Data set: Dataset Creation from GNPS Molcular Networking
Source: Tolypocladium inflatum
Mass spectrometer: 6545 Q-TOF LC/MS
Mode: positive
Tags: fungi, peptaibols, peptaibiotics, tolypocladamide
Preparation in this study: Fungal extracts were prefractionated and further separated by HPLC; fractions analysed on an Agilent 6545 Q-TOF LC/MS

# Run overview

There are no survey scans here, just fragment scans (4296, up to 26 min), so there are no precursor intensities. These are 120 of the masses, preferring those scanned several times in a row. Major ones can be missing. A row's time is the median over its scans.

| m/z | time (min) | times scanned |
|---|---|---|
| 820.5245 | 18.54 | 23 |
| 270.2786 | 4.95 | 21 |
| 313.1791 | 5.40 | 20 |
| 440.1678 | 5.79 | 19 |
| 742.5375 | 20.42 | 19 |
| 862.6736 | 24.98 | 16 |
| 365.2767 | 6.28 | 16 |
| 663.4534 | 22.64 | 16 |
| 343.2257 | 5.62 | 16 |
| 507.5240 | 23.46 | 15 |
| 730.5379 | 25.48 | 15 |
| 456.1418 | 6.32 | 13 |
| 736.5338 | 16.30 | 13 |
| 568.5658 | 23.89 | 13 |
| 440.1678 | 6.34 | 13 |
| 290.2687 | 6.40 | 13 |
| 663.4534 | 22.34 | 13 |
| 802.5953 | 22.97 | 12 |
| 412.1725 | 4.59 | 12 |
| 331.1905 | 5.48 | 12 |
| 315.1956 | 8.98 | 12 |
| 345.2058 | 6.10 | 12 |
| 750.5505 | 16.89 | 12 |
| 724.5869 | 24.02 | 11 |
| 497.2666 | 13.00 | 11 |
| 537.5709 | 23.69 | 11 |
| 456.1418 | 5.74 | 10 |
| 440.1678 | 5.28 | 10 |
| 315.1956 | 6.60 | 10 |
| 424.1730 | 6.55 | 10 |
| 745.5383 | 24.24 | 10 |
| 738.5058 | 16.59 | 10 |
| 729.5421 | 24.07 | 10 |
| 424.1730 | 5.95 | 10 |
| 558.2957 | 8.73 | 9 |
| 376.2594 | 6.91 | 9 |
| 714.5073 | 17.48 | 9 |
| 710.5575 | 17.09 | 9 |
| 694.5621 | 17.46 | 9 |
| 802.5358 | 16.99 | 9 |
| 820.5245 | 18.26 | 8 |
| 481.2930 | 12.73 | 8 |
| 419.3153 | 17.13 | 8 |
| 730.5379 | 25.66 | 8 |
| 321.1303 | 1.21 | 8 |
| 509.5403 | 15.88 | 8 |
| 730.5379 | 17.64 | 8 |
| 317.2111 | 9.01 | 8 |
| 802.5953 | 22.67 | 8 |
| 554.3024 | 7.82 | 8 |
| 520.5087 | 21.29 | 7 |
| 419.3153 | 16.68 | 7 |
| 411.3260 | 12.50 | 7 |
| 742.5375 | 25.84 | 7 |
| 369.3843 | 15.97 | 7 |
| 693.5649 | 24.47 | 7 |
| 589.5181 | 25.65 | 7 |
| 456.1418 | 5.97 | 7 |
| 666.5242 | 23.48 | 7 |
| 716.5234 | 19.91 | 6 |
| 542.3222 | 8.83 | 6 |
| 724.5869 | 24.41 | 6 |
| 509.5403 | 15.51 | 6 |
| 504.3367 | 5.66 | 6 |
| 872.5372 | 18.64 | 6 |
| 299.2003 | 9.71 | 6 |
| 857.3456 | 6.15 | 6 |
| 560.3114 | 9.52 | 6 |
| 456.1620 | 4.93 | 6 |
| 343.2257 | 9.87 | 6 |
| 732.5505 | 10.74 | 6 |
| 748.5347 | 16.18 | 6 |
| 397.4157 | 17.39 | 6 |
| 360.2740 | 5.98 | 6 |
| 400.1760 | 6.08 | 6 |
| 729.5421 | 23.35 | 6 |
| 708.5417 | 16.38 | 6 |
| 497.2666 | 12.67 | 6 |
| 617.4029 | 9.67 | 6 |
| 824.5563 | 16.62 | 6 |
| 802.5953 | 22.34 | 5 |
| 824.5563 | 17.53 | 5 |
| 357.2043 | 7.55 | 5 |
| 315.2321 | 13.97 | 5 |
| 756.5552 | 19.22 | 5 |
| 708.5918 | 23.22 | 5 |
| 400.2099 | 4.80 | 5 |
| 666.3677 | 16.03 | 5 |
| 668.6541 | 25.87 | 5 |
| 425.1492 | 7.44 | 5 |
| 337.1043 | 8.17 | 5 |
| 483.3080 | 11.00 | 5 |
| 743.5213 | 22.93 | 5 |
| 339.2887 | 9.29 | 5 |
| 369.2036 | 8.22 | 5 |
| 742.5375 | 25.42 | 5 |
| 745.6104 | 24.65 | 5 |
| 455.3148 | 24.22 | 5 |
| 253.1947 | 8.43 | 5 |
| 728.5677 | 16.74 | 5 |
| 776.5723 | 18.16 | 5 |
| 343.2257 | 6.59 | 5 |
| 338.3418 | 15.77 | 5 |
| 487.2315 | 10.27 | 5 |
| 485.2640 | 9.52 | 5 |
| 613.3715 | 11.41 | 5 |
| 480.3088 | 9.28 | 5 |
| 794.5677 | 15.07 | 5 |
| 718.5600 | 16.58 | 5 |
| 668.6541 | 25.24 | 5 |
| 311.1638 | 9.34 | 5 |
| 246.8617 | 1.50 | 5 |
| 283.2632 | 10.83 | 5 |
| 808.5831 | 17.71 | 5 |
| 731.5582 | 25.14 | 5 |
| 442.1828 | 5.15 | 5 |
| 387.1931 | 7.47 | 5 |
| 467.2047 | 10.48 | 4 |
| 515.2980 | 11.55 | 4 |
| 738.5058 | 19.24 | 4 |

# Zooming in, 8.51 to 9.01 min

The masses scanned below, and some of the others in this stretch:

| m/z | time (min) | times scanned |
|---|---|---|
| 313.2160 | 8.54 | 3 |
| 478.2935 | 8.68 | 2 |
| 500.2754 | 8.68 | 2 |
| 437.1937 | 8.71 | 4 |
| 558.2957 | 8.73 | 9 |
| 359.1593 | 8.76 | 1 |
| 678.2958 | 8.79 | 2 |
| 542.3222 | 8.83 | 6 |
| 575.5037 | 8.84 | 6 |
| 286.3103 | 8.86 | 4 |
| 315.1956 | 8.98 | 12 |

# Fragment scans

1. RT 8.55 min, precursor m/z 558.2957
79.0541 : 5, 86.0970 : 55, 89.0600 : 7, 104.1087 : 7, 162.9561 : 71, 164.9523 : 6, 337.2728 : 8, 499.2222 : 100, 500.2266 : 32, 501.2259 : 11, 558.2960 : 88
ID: Peaks explained: 499.2222 C23H41KO7P+, 337.2728 C21H37O3+, 162.9561 C2H5KO4P+, 86.0970 C5H12N+, 79.0541 C6H7+. C26H50KNO7P+; most likely C26H50NO7P as [M+K]+. No structure assigned.

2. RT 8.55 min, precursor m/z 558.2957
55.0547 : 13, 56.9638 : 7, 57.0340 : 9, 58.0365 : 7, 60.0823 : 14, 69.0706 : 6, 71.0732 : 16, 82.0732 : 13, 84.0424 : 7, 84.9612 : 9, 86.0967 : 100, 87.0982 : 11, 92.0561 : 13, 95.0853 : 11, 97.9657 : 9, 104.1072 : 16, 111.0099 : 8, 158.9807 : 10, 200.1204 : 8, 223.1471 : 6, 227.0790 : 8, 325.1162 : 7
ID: Tentative composition C26H50KNO7P+. A better scan would help confirm this.

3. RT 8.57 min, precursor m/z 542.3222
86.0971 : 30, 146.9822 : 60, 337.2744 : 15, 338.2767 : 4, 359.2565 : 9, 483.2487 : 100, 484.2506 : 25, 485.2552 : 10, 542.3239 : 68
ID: C26H50NNaO7P+; most likely C26H50NO7P as [M+Na]+. No structure assigned.

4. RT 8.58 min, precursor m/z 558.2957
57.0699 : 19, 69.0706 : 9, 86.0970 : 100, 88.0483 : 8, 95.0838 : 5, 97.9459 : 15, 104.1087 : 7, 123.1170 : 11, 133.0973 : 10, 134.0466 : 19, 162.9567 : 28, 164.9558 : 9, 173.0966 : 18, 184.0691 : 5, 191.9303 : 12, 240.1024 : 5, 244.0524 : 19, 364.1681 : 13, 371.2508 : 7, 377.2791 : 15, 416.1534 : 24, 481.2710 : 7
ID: Tentative composition C26H50KNO7P+. A better scan would help confirm this.

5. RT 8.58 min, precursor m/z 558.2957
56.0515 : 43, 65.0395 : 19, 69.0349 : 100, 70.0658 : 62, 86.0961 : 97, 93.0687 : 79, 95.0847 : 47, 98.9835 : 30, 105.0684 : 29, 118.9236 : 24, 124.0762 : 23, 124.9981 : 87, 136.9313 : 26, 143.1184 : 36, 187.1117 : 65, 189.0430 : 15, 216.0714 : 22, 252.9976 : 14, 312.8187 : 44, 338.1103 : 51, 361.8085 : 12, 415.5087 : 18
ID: Tentative composition C26H50KNO7P+. A better scan would help confirm this.

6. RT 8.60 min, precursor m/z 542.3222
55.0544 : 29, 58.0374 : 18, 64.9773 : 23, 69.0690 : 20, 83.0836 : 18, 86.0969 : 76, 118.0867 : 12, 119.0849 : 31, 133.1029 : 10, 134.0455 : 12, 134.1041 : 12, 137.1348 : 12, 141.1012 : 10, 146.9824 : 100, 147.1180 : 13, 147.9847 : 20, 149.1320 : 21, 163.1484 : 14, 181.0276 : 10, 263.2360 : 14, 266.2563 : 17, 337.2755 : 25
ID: Peaks explained: 149.1320 C11H17+, 146.9824 C2H5NaO4P+, 119.0849 C9H11+, 86.0969 C5H12N+, 69.0690 C5H9+, 55.0544 C4H7+. A weak lead: LPC 18:2, C26H50NO7P, [M+Na]+.

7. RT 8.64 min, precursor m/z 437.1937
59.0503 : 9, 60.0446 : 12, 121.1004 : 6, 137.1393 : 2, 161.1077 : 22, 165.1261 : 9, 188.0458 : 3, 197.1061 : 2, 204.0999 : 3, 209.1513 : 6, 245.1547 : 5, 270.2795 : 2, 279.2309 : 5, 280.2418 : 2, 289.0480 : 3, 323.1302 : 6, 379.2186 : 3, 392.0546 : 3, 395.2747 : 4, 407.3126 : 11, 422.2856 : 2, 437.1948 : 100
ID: Tentative composition C24H30NaO6+. A better scan would help confirm this.

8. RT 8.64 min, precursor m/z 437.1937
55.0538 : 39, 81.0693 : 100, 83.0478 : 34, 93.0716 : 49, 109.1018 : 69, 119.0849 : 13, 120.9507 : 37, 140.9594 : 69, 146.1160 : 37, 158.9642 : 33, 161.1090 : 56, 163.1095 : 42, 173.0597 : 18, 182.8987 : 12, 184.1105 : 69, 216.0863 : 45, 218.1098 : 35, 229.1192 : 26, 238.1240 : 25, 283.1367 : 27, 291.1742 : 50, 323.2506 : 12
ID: Tentative composition C24H30NaO6+.

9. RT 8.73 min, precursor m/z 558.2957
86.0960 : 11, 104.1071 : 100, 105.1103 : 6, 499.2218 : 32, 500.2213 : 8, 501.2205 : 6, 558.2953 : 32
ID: Fragment formulas: 499.2218 C23H41KO7P+, 104.1071 C5H14NO+, 86.0960 C5H12N+. A weak lead: LPC 18:2, C26H50NO7P, [M+K]+.

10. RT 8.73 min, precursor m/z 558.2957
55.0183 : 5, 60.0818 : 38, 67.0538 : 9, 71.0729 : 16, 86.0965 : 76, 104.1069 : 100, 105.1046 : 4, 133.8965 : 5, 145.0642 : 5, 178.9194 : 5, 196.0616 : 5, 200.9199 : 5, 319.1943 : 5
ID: Fragment formulas: 104.1069 C5H14NO+, 86.0965 C5H12N+, 67.0538 C5H7+, 55.0183 C3H3O+. A weak lead: LPC 18:2, C26H50NO7P, [M+K]+.

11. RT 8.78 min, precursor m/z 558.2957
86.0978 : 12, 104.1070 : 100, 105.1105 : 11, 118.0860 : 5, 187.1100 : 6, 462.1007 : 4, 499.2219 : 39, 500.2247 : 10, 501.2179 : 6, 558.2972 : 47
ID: Mass differences fit C3H9N to 499.2219. Low-mass fragments fit 118.0860 C5H12NO2+, 104.1070 C5H14NO+. Often a marker: 104.1070 (choline); isomers are possible.

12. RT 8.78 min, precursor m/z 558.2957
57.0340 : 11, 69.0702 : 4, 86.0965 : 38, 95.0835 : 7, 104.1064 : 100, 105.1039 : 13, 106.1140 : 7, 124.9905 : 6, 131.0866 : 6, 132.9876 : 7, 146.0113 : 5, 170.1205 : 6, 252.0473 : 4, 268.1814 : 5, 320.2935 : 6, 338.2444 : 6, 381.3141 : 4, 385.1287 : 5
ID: Low-mass fragments fit 104.1064 C5H14NO+, 86.0965 C5H12N+, 57.0340 C3H5O+. Often a marker: 104.1064 (choline), 86.0965 (leucine or isoleucine immonium); isomers are possible.

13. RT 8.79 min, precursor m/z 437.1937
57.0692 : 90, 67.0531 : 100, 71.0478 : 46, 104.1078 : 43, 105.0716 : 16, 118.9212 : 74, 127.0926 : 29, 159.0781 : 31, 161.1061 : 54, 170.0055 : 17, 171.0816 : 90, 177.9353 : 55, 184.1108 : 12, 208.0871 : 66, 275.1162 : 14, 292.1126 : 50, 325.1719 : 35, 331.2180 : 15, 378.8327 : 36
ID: Tentative composition C24H30NaO6+. A better scan would help confirm this. Much of the strong signal is not assigned to this ion.

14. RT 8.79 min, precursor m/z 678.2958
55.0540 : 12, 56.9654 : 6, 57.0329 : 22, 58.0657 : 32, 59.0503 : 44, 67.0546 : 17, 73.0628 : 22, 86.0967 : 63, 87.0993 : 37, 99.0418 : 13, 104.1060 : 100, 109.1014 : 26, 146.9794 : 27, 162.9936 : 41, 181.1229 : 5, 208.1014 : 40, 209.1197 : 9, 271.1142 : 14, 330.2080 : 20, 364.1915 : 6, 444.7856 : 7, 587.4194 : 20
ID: Low-mass fragments fit 109.1014 C8H13+, 86.0967 C5H12N+, 67.0546 C5H7+, 55.0540 C4H7+. Often a marker: 86.0967 (leucine or isoleucine immonium); isomers are possible.

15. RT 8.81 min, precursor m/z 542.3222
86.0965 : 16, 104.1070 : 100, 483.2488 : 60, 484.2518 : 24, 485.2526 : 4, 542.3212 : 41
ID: C26H50NNaO7P+; most likely C26H50NO7P as [M+Na]+. No structure assigned.

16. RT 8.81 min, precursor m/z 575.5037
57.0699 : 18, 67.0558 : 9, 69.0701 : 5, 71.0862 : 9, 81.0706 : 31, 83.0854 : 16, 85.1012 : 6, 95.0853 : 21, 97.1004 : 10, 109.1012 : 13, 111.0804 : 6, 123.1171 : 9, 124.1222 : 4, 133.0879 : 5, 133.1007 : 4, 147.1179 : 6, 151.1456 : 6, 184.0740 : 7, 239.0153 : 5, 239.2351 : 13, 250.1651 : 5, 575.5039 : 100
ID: C37H67O4+; most likely C37H68O5 as [M+H-H2O]+. No structure assigned.

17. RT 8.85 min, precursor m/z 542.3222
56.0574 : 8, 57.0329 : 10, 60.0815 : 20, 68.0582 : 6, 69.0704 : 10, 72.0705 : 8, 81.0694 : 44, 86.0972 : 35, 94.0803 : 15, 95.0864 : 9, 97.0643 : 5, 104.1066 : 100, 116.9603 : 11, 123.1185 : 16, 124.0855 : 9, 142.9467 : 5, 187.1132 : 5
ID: Assigned ions: 104.1066 C5H14NO+, 86.0972 C5H12N+, 81.0694 C6H9+. Probably LPC 18:2, C26H50NO7P, as [M+Na]+.

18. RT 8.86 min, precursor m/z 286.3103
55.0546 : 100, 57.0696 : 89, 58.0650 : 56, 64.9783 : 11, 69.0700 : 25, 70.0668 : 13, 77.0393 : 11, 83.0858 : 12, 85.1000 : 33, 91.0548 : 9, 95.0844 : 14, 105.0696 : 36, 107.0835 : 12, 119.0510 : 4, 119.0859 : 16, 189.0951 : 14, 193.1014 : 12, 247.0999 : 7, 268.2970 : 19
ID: Fragment formulas: 69.0700 C5H9+, 58.0650 C3H8N+, 57.0696 C4H9+, 55.0546 C4H7+. C18H40NO+; most likely C18H39NO as [M+H]+. No structure assigned.

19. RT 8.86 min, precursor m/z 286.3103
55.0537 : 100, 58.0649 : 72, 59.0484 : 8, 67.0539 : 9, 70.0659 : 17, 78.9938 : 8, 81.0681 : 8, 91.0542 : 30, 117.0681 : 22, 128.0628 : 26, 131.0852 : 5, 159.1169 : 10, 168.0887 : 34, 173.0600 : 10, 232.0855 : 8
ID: Fragment formulas: 70.0659 C4H8N+, 58.0649 C3H8N+, 55.0537 C4H7+. Tentative composition C18H40NO+.

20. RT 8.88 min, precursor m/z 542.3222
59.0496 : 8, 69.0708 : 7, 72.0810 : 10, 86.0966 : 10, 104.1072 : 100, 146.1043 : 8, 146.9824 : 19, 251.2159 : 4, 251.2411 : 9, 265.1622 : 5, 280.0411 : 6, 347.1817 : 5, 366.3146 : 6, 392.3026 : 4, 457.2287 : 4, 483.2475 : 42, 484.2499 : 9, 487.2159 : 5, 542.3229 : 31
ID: Fragment formulas: 483.2475 C23H41NaO7P+, 146.9824 C2H5NaO4P+, 104.1072 C5H14NO+. C26H50NNaO7P+; most likely C26H50NO7P as [M+Na]+. No structure assigned.

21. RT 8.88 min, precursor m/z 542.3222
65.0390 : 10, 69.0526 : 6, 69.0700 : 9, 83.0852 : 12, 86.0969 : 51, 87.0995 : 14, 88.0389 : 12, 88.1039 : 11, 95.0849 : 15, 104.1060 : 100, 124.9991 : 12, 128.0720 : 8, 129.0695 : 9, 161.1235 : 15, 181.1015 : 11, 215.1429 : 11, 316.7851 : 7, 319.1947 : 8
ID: Fragment formulas: 181.1015 C14H13+, 104.1060 C5H14NO+, 95.0849 C7H11+, 88.0389 C3H6NO2+, 86.0969 C5H12N+, 83.0852 C6H11+. A weak lead: LPC 18:2, C26H50NO7P, [M+Na]+.

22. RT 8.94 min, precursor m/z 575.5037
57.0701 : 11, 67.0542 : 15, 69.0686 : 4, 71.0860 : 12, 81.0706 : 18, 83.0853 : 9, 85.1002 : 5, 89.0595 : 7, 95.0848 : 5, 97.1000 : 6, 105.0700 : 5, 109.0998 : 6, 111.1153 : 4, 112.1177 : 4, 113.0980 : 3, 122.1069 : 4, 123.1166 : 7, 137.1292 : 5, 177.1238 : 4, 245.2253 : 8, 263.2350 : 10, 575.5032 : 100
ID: Assigned ions: 123.1166 C9H15+, 83.0853 C6H11+, 81.0706 C6H9+, 71.0860 C5H11+, 67.0542 C5H7+, 57.0701 C4H9+. C37H67O4+; most likely C37H68O5 as [M+H-H2O]+. No structure assigned.

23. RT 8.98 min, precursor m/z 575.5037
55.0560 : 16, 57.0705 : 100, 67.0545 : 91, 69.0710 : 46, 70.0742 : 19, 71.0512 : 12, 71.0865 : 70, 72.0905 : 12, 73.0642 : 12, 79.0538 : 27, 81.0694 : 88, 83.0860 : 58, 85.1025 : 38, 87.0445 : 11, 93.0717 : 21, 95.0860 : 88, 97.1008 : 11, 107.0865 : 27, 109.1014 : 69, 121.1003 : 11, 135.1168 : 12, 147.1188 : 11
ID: Fragment formulas: 109.1014 C8H13+, 95.0860 C7H11+, 81.0694 C6H9+, 71.0865 C5H11+, 67.0545 C5H7+, 57.0705 C4H9+. C37H67O4+; most likely C37H68O5 as [M+H-H2O]+. No structure assigned. Class: Glycerolipids.

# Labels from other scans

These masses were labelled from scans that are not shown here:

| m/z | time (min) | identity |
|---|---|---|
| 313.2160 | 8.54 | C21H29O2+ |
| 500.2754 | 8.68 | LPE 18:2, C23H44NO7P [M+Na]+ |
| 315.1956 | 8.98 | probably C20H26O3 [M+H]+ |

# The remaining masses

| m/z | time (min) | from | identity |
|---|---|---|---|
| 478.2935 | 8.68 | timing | probably [M+H]+ of the molecule that gives 500.2754 (LPE 18:2) |
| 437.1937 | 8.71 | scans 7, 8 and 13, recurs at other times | tentatively C24H30NaO6+ (perhaps background, or a peak's tail) |
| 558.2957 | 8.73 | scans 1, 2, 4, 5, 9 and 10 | tentatively LPC 18:2, C26H50NO7P [M+K]+ |
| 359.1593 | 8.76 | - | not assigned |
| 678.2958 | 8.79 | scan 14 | not assigned |
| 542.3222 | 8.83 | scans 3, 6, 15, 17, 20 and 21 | likely LPC 18:2, C26H50NO7P [M+Na]+ |
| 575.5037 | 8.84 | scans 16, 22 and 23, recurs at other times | probably C37H68O5 [M+H-H2O]+ (perhaps background, or a peak's tail) |
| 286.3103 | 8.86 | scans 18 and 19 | probably C18H39NO [M+H]+ |

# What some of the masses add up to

- At 8.68 min, 2 masses probably come from one molecule, LPE 18:2 (C23H44NO7P): 500.2754 [M+Na]+ and 478.2935 [M+H]+.